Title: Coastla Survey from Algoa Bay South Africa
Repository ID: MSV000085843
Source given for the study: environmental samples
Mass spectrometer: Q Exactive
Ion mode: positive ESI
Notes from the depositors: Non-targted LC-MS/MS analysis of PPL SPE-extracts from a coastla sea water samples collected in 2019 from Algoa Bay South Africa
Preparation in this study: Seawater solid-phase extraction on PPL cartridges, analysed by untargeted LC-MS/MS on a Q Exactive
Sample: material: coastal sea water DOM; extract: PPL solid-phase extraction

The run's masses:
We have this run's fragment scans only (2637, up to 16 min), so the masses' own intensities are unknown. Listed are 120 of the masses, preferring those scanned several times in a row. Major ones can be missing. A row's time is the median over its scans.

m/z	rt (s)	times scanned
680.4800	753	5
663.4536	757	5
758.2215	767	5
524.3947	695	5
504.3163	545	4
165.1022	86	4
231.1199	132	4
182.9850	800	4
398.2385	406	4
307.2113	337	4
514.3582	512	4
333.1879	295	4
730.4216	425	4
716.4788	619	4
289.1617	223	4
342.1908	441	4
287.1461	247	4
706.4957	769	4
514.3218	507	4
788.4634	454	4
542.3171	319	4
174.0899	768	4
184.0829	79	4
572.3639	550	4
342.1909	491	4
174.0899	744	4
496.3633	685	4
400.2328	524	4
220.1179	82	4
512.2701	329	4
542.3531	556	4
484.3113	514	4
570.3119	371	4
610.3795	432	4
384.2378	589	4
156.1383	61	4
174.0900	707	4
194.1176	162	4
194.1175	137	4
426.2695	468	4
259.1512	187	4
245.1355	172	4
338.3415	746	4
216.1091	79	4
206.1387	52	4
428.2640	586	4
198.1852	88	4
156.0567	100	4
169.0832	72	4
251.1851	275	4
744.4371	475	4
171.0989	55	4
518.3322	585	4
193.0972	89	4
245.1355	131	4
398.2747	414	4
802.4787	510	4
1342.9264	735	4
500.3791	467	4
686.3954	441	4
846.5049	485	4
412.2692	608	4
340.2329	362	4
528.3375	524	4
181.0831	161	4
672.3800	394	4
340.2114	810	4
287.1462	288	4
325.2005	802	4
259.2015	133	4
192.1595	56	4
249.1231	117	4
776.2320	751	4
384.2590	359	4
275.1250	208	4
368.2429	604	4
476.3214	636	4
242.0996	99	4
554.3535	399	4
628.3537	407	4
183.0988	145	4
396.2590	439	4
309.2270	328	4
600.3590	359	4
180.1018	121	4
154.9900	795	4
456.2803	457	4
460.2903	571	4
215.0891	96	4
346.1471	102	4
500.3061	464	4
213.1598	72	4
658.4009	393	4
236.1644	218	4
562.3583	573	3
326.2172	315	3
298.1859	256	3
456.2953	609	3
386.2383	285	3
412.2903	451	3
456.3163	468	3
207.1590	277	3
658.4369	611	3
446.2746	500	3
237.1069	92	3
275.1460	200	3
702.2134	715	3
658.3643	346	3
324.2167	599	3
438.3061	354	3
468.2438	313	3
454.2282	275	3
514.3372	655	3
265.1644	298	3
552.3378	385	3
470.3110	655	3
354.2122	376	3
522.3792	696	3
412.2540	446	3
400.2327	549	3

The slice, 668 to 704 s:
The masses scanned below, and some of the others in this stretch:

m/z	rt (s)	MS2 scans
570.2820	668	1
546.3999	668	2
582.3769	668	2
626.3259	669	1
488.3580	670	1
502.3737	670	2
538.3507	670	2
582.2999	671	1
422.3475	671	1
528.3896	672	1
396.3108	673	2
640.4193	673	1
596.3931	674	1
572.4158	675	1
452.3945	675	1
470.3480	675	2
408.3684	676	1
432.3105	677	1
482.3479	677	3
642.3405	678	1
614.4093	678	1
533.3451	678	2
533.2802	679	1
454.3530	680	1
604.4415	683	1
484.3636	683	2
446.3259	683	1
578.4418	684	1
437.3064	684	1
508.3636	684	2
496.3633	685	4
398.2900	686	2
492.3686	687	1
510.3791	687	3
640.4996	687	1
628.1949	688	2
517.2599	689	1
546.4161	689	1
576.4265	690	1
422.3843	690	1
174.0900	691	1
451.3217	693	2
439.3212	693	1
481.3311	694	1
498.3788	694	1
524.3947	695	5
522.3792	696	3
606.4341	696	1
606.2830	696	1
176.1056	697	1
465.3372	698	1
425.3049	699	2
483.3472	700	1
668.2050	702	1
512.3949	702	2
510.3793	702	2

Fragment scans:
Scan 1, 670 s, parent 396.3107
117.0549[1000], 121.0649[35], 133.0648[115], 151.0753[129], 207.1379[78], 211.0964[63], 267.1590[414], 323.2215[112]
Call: Composition C23H42NO4+; not identified further. Confidence 0.98.
Fragment ions: 117.0549 = C5H9O3+; 133.0648 = C9H9O+; 151.0753 = C9H11O2+; 207.1379 = C13H19O2+ (loss of C10H23NO2); 211.0964 = C11H15O4+ (loss of C12H27N); 267.1590 = C15H23O4+ (loss of C8H19N); 323.2215 = C19H31O4+ (loss of C4H11N)

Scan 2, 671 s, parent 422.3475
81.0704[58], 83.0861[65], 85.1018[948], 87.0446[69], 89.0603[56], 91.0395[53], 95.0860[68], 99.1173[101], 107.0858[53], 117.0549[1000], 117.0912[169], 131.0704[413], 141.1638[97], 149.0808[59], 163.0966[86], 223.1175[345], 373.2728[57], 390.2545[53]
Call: Likely formula C22H44O6 ([M+NH4]+, ion C22H48NO6+). Confidence 0.97.
Chance of each structure for C22H44O6 [M+NH4]+: methyl 2-[2-[2-(2-tridecoxyethoxy)ethoxy]ethoxy]acetate, CCCCCCCCCCCCCOCCOCCOCCOCC(=O)OC (28%); not listed (72%)
Fragment ions: 81.0704 = C6H9+; 83.0861 = C6H11+; 85.1018 = C6H13+; 87.0446 = C4H7O2+; 91.0395 = C3H7O3+; 95.0860 = C7H11+; 99.1173 = C7H15+; 107.0858 = C8H11+; 117.0549 = C5H9O3+; 117.0912 = C6H13O2+; 131.0704 = C6H11O3+; 141.1638 = C10H21+; 149.0808 = C6H13O4+; 163.0966 = C7H15O4+; 223.1175 = C9H19O6+ (loss of C13H29N)

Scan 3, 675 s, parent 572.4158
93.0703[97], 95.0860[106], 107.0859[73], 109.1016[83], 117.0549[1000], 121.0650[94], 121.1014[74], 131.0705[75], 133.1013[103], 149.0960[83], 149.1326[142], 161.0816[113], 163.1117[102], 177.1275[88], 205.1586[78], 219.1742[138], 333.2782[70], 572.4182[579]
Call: Likely formula C31H54O8 ([M+NH4]+, ion C31H58NO8+). Confidence 0.72.
Fragment ions: 93.0703 = C7H9+; 95.0860 = C7H11+; 107.0859 = C8H11+; 109.1016 = C8H13+; 117.0549 = C5H9O3+; 121.0650 = C8H9O+; 121.1014 = C9H13+; 131.0705 = C6H11O3+; 133.1013 = C10H13+; 149.0960 = C10H13O+; 149.1326 = C11H17+; 161.0816 = C7H13O4+; 163.1117 = C11H15O+; 177.1275 = C12H17O+; 205.1586 = C14H21O+; 219.1742 = C15H23O+; 333.2782 = C22H37O2+; 572.4182 = C31H58NO8+ precursor

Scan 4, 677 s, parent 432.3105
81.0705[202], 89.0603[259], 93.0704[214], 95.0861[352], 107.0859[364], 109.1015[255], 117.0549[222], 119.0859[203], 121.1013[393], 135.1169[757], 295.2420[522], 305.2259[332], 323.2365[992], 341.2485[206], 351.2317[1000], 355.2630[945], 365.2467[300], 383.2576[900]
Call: Likely formula C26H38O4 ([M+NH4]+, ion C26H42NO4+). Confidence 0.86.
Fragment ions: 81.0705 = C6H9+; 93.0704 = C7H9+; 95.0861 = C7H11+; 107.0859 = C8H11+; 109.1015 = C8H13+; 117.0549 = C5H9O3+; 119.0859 = C9H11+; 121.1013 = C9H13+; 135.1169 = C10H15+; 295.2420 = C22H31+ (loss of C4H11NO4); 305.2259 = C23H29+; 323.2365 = C23H31O+; 341.2485 = C23H33O2+ (loss of C3H9NO2); 351.2317 = C24H31O2+; 355.2630 = C24H35O2+ (loss of C2H7NO2); 365.2467 = C25H33O2+; 383.2576 = C25H35O3+

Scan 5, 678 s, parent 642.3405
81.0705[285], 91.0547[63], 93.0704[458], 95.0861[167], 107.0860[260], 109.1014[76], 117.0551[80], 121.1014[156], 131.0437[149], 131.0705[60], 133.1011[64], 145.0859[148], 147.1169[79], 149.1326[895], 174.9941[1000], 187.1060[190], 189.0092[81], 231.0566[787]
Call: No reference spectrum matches. No formula scored well. By mass alone: 149.1326 C11H17+, 147.1169 C11H15+, 145.0859 C7H13O3+, 133.1011 C10H13+, 131.0705 C6H11O3+, 121.1014 C9H13+, 117.0551 C5H9O3+, 109.1014 C8H13+, 107.0860 C8H11+, 95.0861 C7H11+, 93.0704 C7H9+, 91.0547 C7H7+.

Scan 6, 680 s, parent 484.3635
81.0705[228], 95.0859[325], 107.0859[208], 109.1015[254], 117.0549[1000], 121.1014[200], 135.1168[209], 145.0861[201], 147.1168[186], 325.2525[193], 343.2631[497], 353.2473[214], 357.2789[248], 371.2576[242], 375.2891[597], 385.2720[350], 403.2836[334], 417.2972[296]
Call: Likely formula C27H46O6 ([M+NH4]+, ion C27H50NO6+). This scan alone may not settle the call. Confidence 0.83.
Fragment ions: 81.0705 = C6H9+; 95.0859 = C7H11+; 107.0859 = C8H11+; 109.1015 = C8H13+; 117.0549 = C5H9O3+; 121.1014 = C9H13+; 135.1168 = C10H15+; 145.0861 = C7H13O3+; 147.1168 = C11H15+; 353.2473 = C24H33O2+; 357.2789 = C24H37O2+; 371.2576 = C24H35O3+; 375.2891 = C24H39O3+; 403.2836 = C25H39O4+

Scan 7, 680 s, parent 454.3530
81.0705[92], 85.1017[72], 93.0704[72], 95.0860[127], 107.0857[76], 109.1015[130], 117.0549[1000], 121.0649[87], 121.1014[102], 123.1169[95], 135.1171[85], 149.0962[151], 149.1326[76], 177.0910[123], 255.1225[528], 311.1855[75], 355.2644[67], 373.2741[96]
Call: Level 4: C26H48NO5+.
Fragment ions: 81.0705 = C6H9+; 85.1017 = C6H13+; 93.0704 = C7H9+; 95.0860 = C7H11+; 107.0857 = C8H11+; 109.1015 = C8H13+; 117.0549 = C5H9O3+; 121.0649 = C8H9O+; 121.1014 = C9H13+; 123.1169 = C9H15+; 135.1171 = C10H15+; 149.0962 = C10H13O+; 149.1326 = C11H17+; 177.0910 = C11H13O2+; 255.1225 = C13H19O5+ (loss of C13H29N); 311.1855 = C17H27O5+ (loss of C9H21N); 355.2644 = C24H35O2+; 373.2741 = C24H37O3+

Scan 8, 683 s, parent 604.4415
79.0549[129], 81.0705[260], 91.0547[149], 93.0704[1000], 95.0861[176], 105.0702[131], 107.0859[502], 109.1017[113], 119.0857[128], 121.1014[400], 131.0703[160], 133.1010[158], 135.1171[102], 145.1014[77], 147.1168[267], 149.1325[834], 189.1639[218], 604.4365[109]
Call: Tentative composition C32H62NO9+. Confidence 0.61.
Fragment ions: 79.0549 = C6H7+; 81.0705 = C6H9+; 91.0547 = C7H7+; 93.0704 = C7H9+; 95.0861 = C7H11+; 105.0702 = C8H9+; 107.0859 = C8H11+; 109.1017 = C8H13+; 119.0857 = C9H11+; 121.1014 = C9H13+; 131.0703 = C6H11O3+; 133.1010 = C10H13+; 135.1171 = C10H15+; 145.1014 = C11H13+; 147.1168 = C11H15+; 149.1325 = C11H17+; 189.1639 = C14H21+; 604.4365 = C32H62NO9+ precursor

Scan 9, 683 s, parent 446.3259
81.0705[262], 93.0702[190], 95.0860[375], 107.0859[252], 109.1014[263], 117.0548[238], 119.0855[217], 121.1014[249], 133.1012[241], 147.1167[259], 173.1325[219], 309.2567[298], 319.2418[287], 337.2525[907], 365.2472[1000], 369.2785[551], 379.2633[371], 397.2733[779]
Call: Composition C27H44NO4+; not identified further. Confidence 0.95.
Fragment ions: 81.0705 = C6H9+; 93.0702 = C7H9+; 95.0860 = C7H11+; 107.0859 = C8H11+; 109.1014 = C8H13+; 117.0548 = C5H9O3+; 119.0855 = C9H11+; 121.1014 = C9H13+; 133.1012 = C10H13+; 147.1167 = C11H15+; 173.1325 = C13H17+; 319.2418 = C24H31+; 337.2525 = C24H33O+; 365.2472 = C25H33O2+; 369.2785 = C25H37O2+ (loss of C2H7NO2); 379.2633 = C26H35O2+; 397.2733 = C26H37O3+

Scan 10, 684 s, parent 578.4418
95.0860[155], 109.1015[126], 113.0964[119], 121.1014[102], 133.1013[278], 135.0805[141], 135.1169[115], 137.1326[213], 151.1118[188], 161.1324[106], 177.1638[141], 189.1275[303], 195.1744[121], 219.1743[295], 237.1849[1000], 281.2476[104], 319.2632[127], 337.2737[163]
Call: Likely formula C34H56O6 ([M+NH4]+, ion C34H60NO6+). Confidence 0.81.
Fragment ions: 95.0860 = C7H11+; 109.1015 = C8H13+; 113.0964 = C7H13O+; 121.1014 = C9H13+; 133.1013 = C10H13+; 135.0805 = C9H11O+; 135.1169 = C10H15+; 137.1326 = C10H17+; 151.1118 = C10H15O+; 161.1324 = C12H17+; 177.1638 = C13H21+; 189.1275 = C13H17O+; 195.1744 = C13H23O+; 219.1743 = C15H23O+; 237.1849 = C15H25O2+; 281.2476 = C18H33O2+; 319.2632 = C21H35O2+; 337.2737 = C21H37O3+

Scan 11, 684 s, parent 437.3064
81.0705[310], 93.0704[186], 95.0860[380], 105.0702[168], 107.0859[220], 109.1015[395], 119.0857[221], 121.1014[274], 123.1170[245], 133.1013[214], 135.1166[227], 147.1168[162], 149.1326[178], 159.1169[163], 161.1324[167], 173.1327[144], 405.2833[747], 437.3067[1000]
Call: Tentative composition C29H41O3+. This scan alone may not settle the call. Confidence 0.57.
Fragment ions: 81.0705 = C6H9+; 93.0704 = C7H9+; 95.0860 = C7H11+; 105.0702 = C8H9+; 107.0859 = C8H11+; 109.1015 = C8H13+; 119.0857 = C9H11+; 121.1014 = C9H13+; 123.1170 = C9H15+; 133.1013 = C10H13+; 135.1166 = C10H15+; 147.1168 = C11H15+; 149.1326 = C11H17+; 159.1169 = C12H15+; 161.1324 = C12H17+; 173.1327 = C13H17+; 437.3067 = C29H41O3+ precursor

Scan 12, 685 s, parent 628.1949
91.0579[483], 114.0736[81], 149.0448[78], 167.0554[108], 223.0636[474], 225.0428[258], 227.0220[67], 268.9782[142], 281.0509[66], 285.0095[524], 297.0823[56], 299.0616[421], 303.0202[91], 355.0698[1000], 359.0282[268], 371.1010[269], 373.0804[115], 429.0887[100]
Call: Likely siloxane background ion. Confidence 0.95.

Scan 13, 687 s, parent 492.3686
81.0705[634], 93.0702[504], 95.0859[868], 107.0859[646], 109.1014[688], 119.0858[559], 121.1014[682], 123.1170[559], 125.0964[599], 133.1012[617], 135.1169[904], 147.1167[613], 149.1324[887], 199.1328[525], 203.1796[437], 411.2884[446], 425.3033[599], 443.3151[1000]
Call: Likely formula C29H46O5 ([M+NH4]+, ion C29H50NO5+). Confidence 0.97.
Fragment ions: 81.0705 = C6H9+; 93.0702 = C7H9+; 95.0859 = C7H11+; 107.0859 = C8H11+; 109.1014 = C8H13+; 119.0858 = C9H11+; 121.1014 = C9H13+; 123.1170 = C9H15+; 125.0964 = C8H13O+; 133.1012 = C10H13+; 135.1169 = C10H15+; 147.1167 = C11H15+; 149.1324 = C11H17+; 199.1328 = C11H19O3+; 203.1796 = C15H23+; 411.2884 = C27H39O3+; 443.3151 = C28H43O4+

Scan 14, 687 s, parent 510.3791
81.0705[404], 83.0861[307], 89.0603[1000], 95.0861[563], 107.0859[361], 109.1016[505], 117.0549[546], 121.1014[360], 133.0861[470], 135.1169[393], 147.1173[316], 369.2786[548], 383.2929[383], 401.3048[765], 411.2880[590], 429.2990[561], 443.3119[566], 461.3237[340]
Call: Likely formula C29H48O6 ([M+NH4]+, ion C29H52NO6+). Confidence 0.89.
Fragment ions: 81.0705 = C6H9+; 83.0861 = C6H11+; 95.0861 = C7H11+; 107.0859 = C8H11+; 109.1016 = C8H13+; 117.0549 = C5H9O3+; 121.1014 = C9H13+; 135.1169 = C10H15+; 147.1173 = C11H15+; 401.3048 = C26H41O3+; 429.2990 = C27H41O4+

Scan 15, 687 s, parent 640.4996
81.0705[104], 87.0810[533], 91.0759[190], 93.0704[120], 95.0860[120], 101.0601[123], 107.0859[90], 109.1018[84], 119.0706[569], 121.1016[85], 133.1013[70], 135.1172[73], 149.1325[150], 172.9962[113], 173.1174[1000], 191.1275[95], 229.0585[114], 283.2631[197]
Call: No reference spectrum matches. Ranked ion formulas (unconfirmed): C33H70NO10+ 0.33. By mass alone: 173.1174 C9H17O3+, 149.1325 C11H17+, 135.1172 C10H15+, 133.1013 C10H13+, 121.1016 C9H13+, 119.0706 C5H11O3+, 107.0859 C8H11+, 101.0601 C5H9O2+, 95.0860 C7H11+, 93.0704 C7H9+, 91.0759 C4H11O2+, 87.0810 C5H11O+.

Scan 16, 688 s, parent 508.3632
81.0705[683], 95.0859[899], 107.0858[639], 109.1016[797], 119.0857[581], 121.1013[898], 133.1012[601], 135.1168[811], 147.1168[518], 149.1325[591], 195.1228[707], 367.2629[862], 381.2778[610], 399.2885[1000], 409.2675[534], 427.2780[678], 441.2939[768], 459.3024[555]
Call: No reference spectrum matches. Ranked ion formulas (unconfirmed): C29H50NO6+ 0.44. By mass alone: 149.1325 C11H17+, 147.1168 C11H15+, 135.1168 C10H15+, 133.1012 C10H13+, 121.1013 C9H13+, 119.0857 C9H11+, 109.1016 C8H13+, 107.0858 C8H11+, 95.0859 C7H11+.

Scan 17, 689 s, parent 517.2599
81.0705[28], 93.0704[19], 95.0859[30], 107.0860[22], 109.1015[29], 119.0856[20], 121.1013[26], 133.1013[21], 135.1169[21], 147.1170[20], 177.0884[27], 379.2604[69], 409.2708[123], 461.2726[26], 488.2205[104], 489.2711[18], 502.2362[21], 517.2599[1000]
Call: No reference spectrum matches. No formula scored well. By mass alone: 147.1170 C11H15+, 135.1169 C10H15+, 133.1013 C10H13+, 121.1013 C9H13+, 119.0856 C9H11+, 109.1015 C8H13+, 107.0860 C8H11+, 95.0859 C7H11+, 93.0704 C7H9+.

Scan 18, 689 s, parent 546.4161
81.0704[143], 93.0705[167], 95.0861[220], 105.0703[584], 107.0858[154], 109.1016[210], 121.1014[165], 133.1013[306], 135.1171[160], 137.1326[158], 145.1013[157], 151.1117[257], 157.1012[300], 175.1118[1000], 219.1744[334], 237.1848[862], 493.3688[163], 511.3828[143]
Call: Likely formula C33H52O5 ([M+NH4]+, ion C33H56NO5+). Confidence 0.82.
Fragment ions: 81.0704 = C6H9+; 93.0705 = C7H9+; 95.0861 = C7H11+; 105.0703 = C8H9+; 107.0858 = C8H11+; 109.1016 = C8H13+; 121.1014 = C9H13+; 133.1013 = C10H13+; 135.1171 = C10H15+; 137.1326 = C10H17+; 145.1013 = C11H13+; 151.1117 = C10H15O+; 157.1012 = C12H13+; 175.1118 = C12H15O+; 219.1744 = C15H23O+; 237.1848 = C15H25O2+; 493.3688 = C33H49O3+ (loss of 2 H2O + NH3)

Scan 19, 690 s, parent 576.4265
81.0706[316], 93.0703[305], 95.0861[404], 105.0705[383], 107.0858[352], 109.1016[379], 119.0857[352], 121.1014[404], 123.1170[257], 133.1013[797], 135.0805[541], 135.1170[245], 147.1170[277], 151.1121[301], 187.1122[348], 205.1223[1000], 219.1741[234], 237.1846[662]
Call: Likely formula C34H54O6 ([M+NH4]+, ion C34H58NO6+). Confidence 0.84.
Fragment ions: 81.0706 = C6H9+; 93.0703 = C7H9+; 95.0861 = C7H11+; 105.0705 = C8H9+; 107.0858 = C8H11+; 109.1016 = C8H13+; 119.0857 = C9H11+; 121.1014 = C9H13+; 123.1170 = C9H15+; 133.1013 = C10H13+; 135.0805 = C9H11O+; 135.1170 = C10H15+; 147.1170 = C11H15+; 151.1121 = C10H15O+; 187.1122 = C13H15O+; 205.1223 = C13H17O2+; 219.1741 = C15H23O+; 237.1846 = C15H25O2+

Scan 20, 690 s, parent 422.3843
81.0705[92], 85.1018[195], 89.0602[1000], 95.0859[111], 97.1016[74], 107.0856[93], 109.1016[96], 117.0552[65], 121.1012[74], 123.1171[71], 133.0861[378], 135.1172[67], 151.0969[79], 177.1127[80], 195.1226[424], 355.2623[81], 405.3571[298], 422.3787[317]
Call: [M+NH4]+ of C23H48O5; a weak lead is 2-[2-[2-(2-pentadecoxyethoxy)ethoxy]ethoxy]ethanol, CCCCCCCCCCCCCCCOCCOCCOCCOCCO or something close to it. Confidence 0.52.
Fragment ions: 81.0705 = C6H9+; 85.1018 = C6H13+; 95.0859 = C7H11+; 97.1016 = C7H13+; 107.0856 = C8H11+; 109.1016 = C8H13+; 117.0552 = C5H9O3+; 121.1012 = C9H13+; 123.1171 = C9H15+; 135.1172 = C10H15+; 151.0969 = C6H15O4+; 195.1226 = C8H19O5+; 405.3571 = C23H49O5+ (loss of NH3)

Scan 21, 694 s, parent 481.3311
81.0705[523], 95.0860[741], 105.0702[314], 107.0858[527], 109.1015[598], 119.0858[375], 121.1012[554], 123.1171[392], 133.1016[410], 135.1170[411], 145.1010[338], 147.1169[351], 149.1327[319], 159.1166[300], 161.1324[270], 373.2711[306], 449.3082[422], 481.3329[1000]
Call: Level 3: related to the [M+H]+ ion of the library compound, COC(=O)C1(C)CCC2(C)CCC3(C)C(=C2C1)CC(=O)C1C2(C)CCC(=O)C(C)(C)C2CCC13C, with -H2 (-2.0157 Da). That gives C31H44O4 ([M+H]+). The formula is firmer than the structure.
Fragment ions: 81.0705 = C6H9+; 95.0860 = C7H11+; 105.0702 = C8H9+; 107.0858 = C8H11+; 109.1015 = C8H13+; 119.0858 = C9H11+; 121.1012 = C9H13+; 123.1171 = C9H15+; 133.1016 = C10H13+; 135.1170 = C10H15+; 145.1010 = C11H13+; 147.1169 = C11H15+; 149.1327 = C11H17+; 159.1166 = C12H15+; 161.1324 = C12H17+; 481.3329 = C31H45O4+ precursor

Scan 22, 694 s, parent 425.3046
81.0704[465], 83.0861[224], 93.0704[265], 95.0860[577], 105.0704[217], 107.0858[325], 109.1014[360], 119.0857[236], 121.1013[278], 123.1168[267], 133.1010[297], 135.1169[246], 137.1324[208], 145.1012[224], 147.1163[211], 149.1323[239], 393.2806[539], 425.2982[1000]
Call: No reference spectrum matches. No formula scored well. By mass alone: 149.1323 C11H17+, 145.1012 C11H13+, 137.1324 C10H17+, 135.1169 C10H15+, 133.1010 C10H13+, 123.1168 C9H15+, 121.1013 C9H13+, 119.0857 C9H11+, 109.1014 C8H13+, 107.0858 C8H11+, 105.0704 C8H9+, 95.0860 C7H11+, 93.0704 C7H9+, 81.0704 C6H9+.

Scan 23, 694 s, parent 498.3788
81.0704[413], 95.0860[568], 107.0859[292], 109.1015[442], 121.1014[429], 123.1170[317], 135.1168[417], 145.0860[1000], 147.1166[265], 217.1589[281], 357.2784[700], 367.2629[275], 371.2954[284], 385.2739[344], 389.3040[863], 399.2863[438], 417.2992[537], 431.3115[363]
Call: Likely formula C28H48O6 ([M+NH4]+, ion C28H52NO6+). Confidence 0.85.
Fragment ions: 81.0704 = C6H9+; 95.0860 = C7H11+; 107.0859 = C8H11+; 109.1015 = C8H13+; 121.1014 = C9H13+; 123.1170 = C9H15+; 135.1168 = C10H15+; 145.0860 = C7H13O3+; 147.1166 = C11H15+; 217.1589 = C15H21O+; 367.2629 = C25H35O2+; 371.2954 = C25H39O2+; 385.2739 = C25H37O3+; 389.3040 = C25H41O3+; 417.2992 = C26H41O4+

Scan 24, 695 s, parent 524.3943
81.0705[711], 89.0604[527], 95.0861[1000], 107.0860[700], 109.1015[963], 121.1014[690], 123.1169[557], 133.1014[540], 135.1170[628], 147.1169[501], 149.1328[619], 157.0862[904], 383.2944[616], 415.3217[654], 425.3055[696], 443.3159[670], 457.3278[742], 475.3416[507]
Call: Tentative composition C30H54NO6+. Confidence 0.64.
Fragment ions: 81.0705 = C6H9+; 95.0861 = C7H11+; 107.0860 = C8H11+; 109.1015 = C8H13+; 121.1014 = C9H13+; 123.1169 = C9H15+; 133.1014 = C10H13+; 135.1170 = C10H15+; 147.1169 = C11H15+; 149.1328 = C11H17+; 157.0862 = C8H13O3+; 415.3217 = C27H43O3+; 425.3055 = C28H41O3+; 443.3159 = C28H43O4+; 475.3416 = C29H47O5+

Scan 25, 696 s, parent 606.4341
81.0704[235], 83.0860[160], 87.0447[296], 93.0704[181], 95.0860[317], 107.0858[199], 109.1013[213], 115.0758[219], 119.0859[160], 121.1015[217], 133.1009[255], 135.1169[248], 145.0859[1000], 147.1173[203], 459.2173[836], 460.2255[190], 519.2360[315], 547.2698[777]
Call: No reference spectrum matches. No formula scored well. By mass alone: 147.1173 C11H15+, 145.0859 C7H13O3+, 135.1169 C10H15+, 133.1009 C10H13+, 121.1015 C9H13+, 119.0859 C9H11+, 115.0758 C6H11O2+, 109.1013 C8H13+, 107.0858 C8H11+, 95.0860 C7H11+, 93.0704 C7H9+, 83.0860 C6H11+, 81.0704 C6H9+.

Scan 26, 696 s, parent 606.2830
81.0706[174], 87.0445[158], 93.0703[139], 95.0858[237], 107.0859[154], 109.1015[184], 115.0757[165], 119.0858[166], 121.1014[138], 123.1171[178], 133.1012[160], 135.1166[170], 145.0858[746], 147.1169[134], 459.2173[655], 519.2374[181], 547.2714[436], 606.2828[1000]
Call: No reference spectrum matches. No formula scored well. By mass alone: 147.1169 C11H15+, 145.0858 C7H13O3+, 135.1166 C10H15+, 133.1012 C10H13+, 123.1171 C9H15+, 121.1014 C9H13+, 119.0858 C9H11+, 115.0757 C6H11O2+, 109.1015 C8H13+, 107.0859 C8H11+, 95.0858 C7H11+, 93.0703 C7H9+, 87.0445 C4H7O2+.

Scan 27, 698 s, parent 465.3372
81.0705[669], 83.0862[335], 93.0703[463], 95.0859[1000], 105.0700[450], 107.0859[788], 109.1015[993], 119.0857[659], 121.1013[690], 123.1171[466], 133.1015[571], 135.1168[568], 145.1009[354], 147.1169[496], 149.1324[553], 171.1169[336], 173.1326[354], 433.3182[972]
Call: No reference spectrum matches. No formula scored well. By mass alone: 173.1326 C13H17+, 171.1169 C13H15+, 149.1324 C11H17+, 147.1169 C11H15+, 145.1009 C11H13+, 135.1168 C10H15+, 133.1015 C10H13+, 123.1171 C9H15+, 121.1013 C9H13+, 119.0857 C9H11+, 109.1015 C8H13+, 107.0859 C8H11+, 105.0700 C8H9+, 95.0859 C7H11+, 93.0703 C7H9+.

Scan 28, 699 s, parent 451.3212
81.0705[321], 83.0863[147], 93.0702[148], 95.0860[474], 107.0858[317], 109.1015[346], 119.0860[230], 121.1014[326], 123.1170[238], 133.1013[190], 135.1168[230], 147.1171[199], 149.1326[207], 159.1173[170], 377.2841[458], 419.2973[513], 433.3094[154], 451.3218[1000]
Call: Tentative composition C30H43O3+. Confidence 0.82.
Fragment ions: 81.0705 = C6H9+; 83.0863 = C6H11+; 93.0702 = C7H9+; 95.0860 = C7H11+; 107.0858 = C8H11+; 109.1015 = C8H13+; 119.0860 = C9H11+; 121.1014 = C9H13+; 123.1170 = C9H15+; 133.1013 = C10H13+; 135.1168 = C10H15+; 147.1171 = C11H15+; 149.1326 = C11H17+; 159.1173 = C12H15+; 377.2841 = C27H37O+ (loss of C3H6O2); 433.3094 = C30H41O2+ (loss of H2O); 451.3218 = C30H43O3+ precursor

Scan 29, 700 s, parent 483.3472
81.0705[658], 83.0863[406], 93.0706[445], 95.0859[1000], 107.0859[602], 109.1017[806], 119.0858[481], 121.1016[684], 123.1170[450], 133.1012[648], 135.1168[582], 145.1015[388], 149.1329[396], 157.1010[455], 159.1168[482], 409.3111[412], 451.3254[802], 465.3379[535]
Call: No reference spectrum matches. No formula scored well. Mass differences fit H2O to 465.3379. By mass alone: 159.1168 C12H15+, 157.1010 C12H13+, 149.1329 C11H17+, 145.1015 C11H13+, 135.1168 C10H15+, 133.1012 C10H13+, 123.1170 C9H15+, 121.1016 C9H13+, 119.0858 C9H11+, 109.1017 C8H13+, 107.0859 C8H11+, 95.0859 C7H11+.

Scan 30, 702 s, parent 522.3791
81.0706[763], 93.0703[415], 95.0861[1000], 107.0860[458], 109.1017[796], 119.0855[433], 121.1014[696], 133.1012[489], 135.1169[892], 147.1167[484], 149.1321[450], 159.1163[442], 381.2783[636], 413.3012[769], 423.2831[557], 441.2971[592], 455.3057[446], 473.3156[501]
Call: Likely formula C30H48O6 ([M+NH4]+, ion C30H52NO6+). Confidence 0.85.
Fragment ions: 81.0706 = C6H9+; 93.0703 = C7H9+; 95.0861 = C7H11+; 107.0860 = C8H11+; 109.1017 = C8H13+; 119.0855 = C9H11+; 121.1014 = C9H13+; 133.1012 = C10H13+; 135.1169 = C10H15+; 147.1167 = C11H15+; 149.1321 = C11H17+; 159.1163 = C12H15+

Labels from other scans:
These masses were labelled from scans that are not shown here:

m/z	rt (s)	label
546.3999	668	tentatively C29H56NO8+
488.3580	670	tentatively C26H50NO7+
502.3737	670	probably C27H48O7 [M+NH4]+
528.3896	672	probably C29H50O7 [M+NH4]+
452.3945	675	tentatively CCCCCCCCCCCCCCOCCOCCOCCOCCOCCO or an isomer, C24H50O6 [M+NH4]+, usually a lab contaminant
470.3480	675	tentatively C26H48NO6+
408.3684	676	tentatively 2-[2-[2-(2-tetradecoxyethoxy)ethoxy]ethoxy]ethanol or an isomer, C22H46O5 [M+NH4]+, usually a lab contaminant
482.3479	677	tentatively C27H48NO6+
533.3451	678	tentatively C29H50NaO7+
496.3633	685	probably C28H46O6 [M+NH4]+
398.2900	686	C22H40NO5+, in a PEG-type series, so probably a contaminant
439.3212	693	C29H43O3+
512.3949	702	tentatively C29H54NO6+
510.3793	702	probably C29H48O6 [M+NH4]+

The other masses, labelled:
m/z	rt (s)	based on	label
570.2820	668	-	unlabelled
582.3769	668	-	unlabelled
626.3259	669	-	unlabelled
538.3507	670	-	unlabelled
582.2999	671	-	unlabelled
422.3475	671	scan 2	probably C22H44O6 [M+NH4]+
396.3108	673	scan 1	C23H42NO4+
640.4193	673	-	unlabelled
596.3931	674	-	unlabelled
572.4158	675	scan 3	probably C31H54O8 [M+NH4]+
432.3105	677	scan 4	probably C26H38O4 [M+NH4]+
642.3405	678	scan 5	unlabelled
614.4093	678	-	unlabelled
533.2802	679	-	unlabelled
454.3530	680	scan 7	C26H48NO5+
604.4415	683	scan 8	tentatively C32H62NO9+
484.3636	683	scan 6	probably C27H46O6 [M+NH4]+
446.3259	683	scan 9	C27H44NO4+
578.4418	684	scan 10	probably C34H56O6 [M+NH4]+
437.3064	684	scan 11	tentatively C29H41O3+
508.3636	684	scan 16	unlabelled
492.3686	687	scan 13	probably C29H46O5 [M+NH4]+
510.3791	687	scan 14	probably C29H48O6 [M+NH4]+
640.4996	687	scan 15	unlabelled
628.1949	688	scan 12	probably a siloxane background ion
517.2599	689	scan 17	unlabelled
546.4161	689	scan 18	probably C33H52O5 [M+NH4]+
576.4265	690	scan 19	probably C34H54O6 [M+NH4]+
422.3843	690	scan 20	tentatively 2-[2-[2-(2-pentadecoxyethoxy)ethoxy]ethoxy]ethanol or an isomer, C23H48O5 [M+NH4]+, usually a lab contaminant
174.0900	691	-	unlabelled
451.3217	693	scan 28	tentatively C30H43O3+
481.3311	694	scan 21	probably C31H44O4 [M+H]+
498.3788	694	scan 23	probably C28H48O6 [M+NH4]+
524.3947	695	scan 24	tentatively C30H54NO6+
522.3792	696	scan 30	probably C30H48O6 [M+NH4]+
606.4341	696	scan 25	unlabelled
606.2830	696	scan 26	unlabelled
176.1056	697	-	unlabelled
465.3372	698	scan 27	unlabelled
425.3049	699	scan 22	unlabelled
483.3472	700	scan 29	unlabelled
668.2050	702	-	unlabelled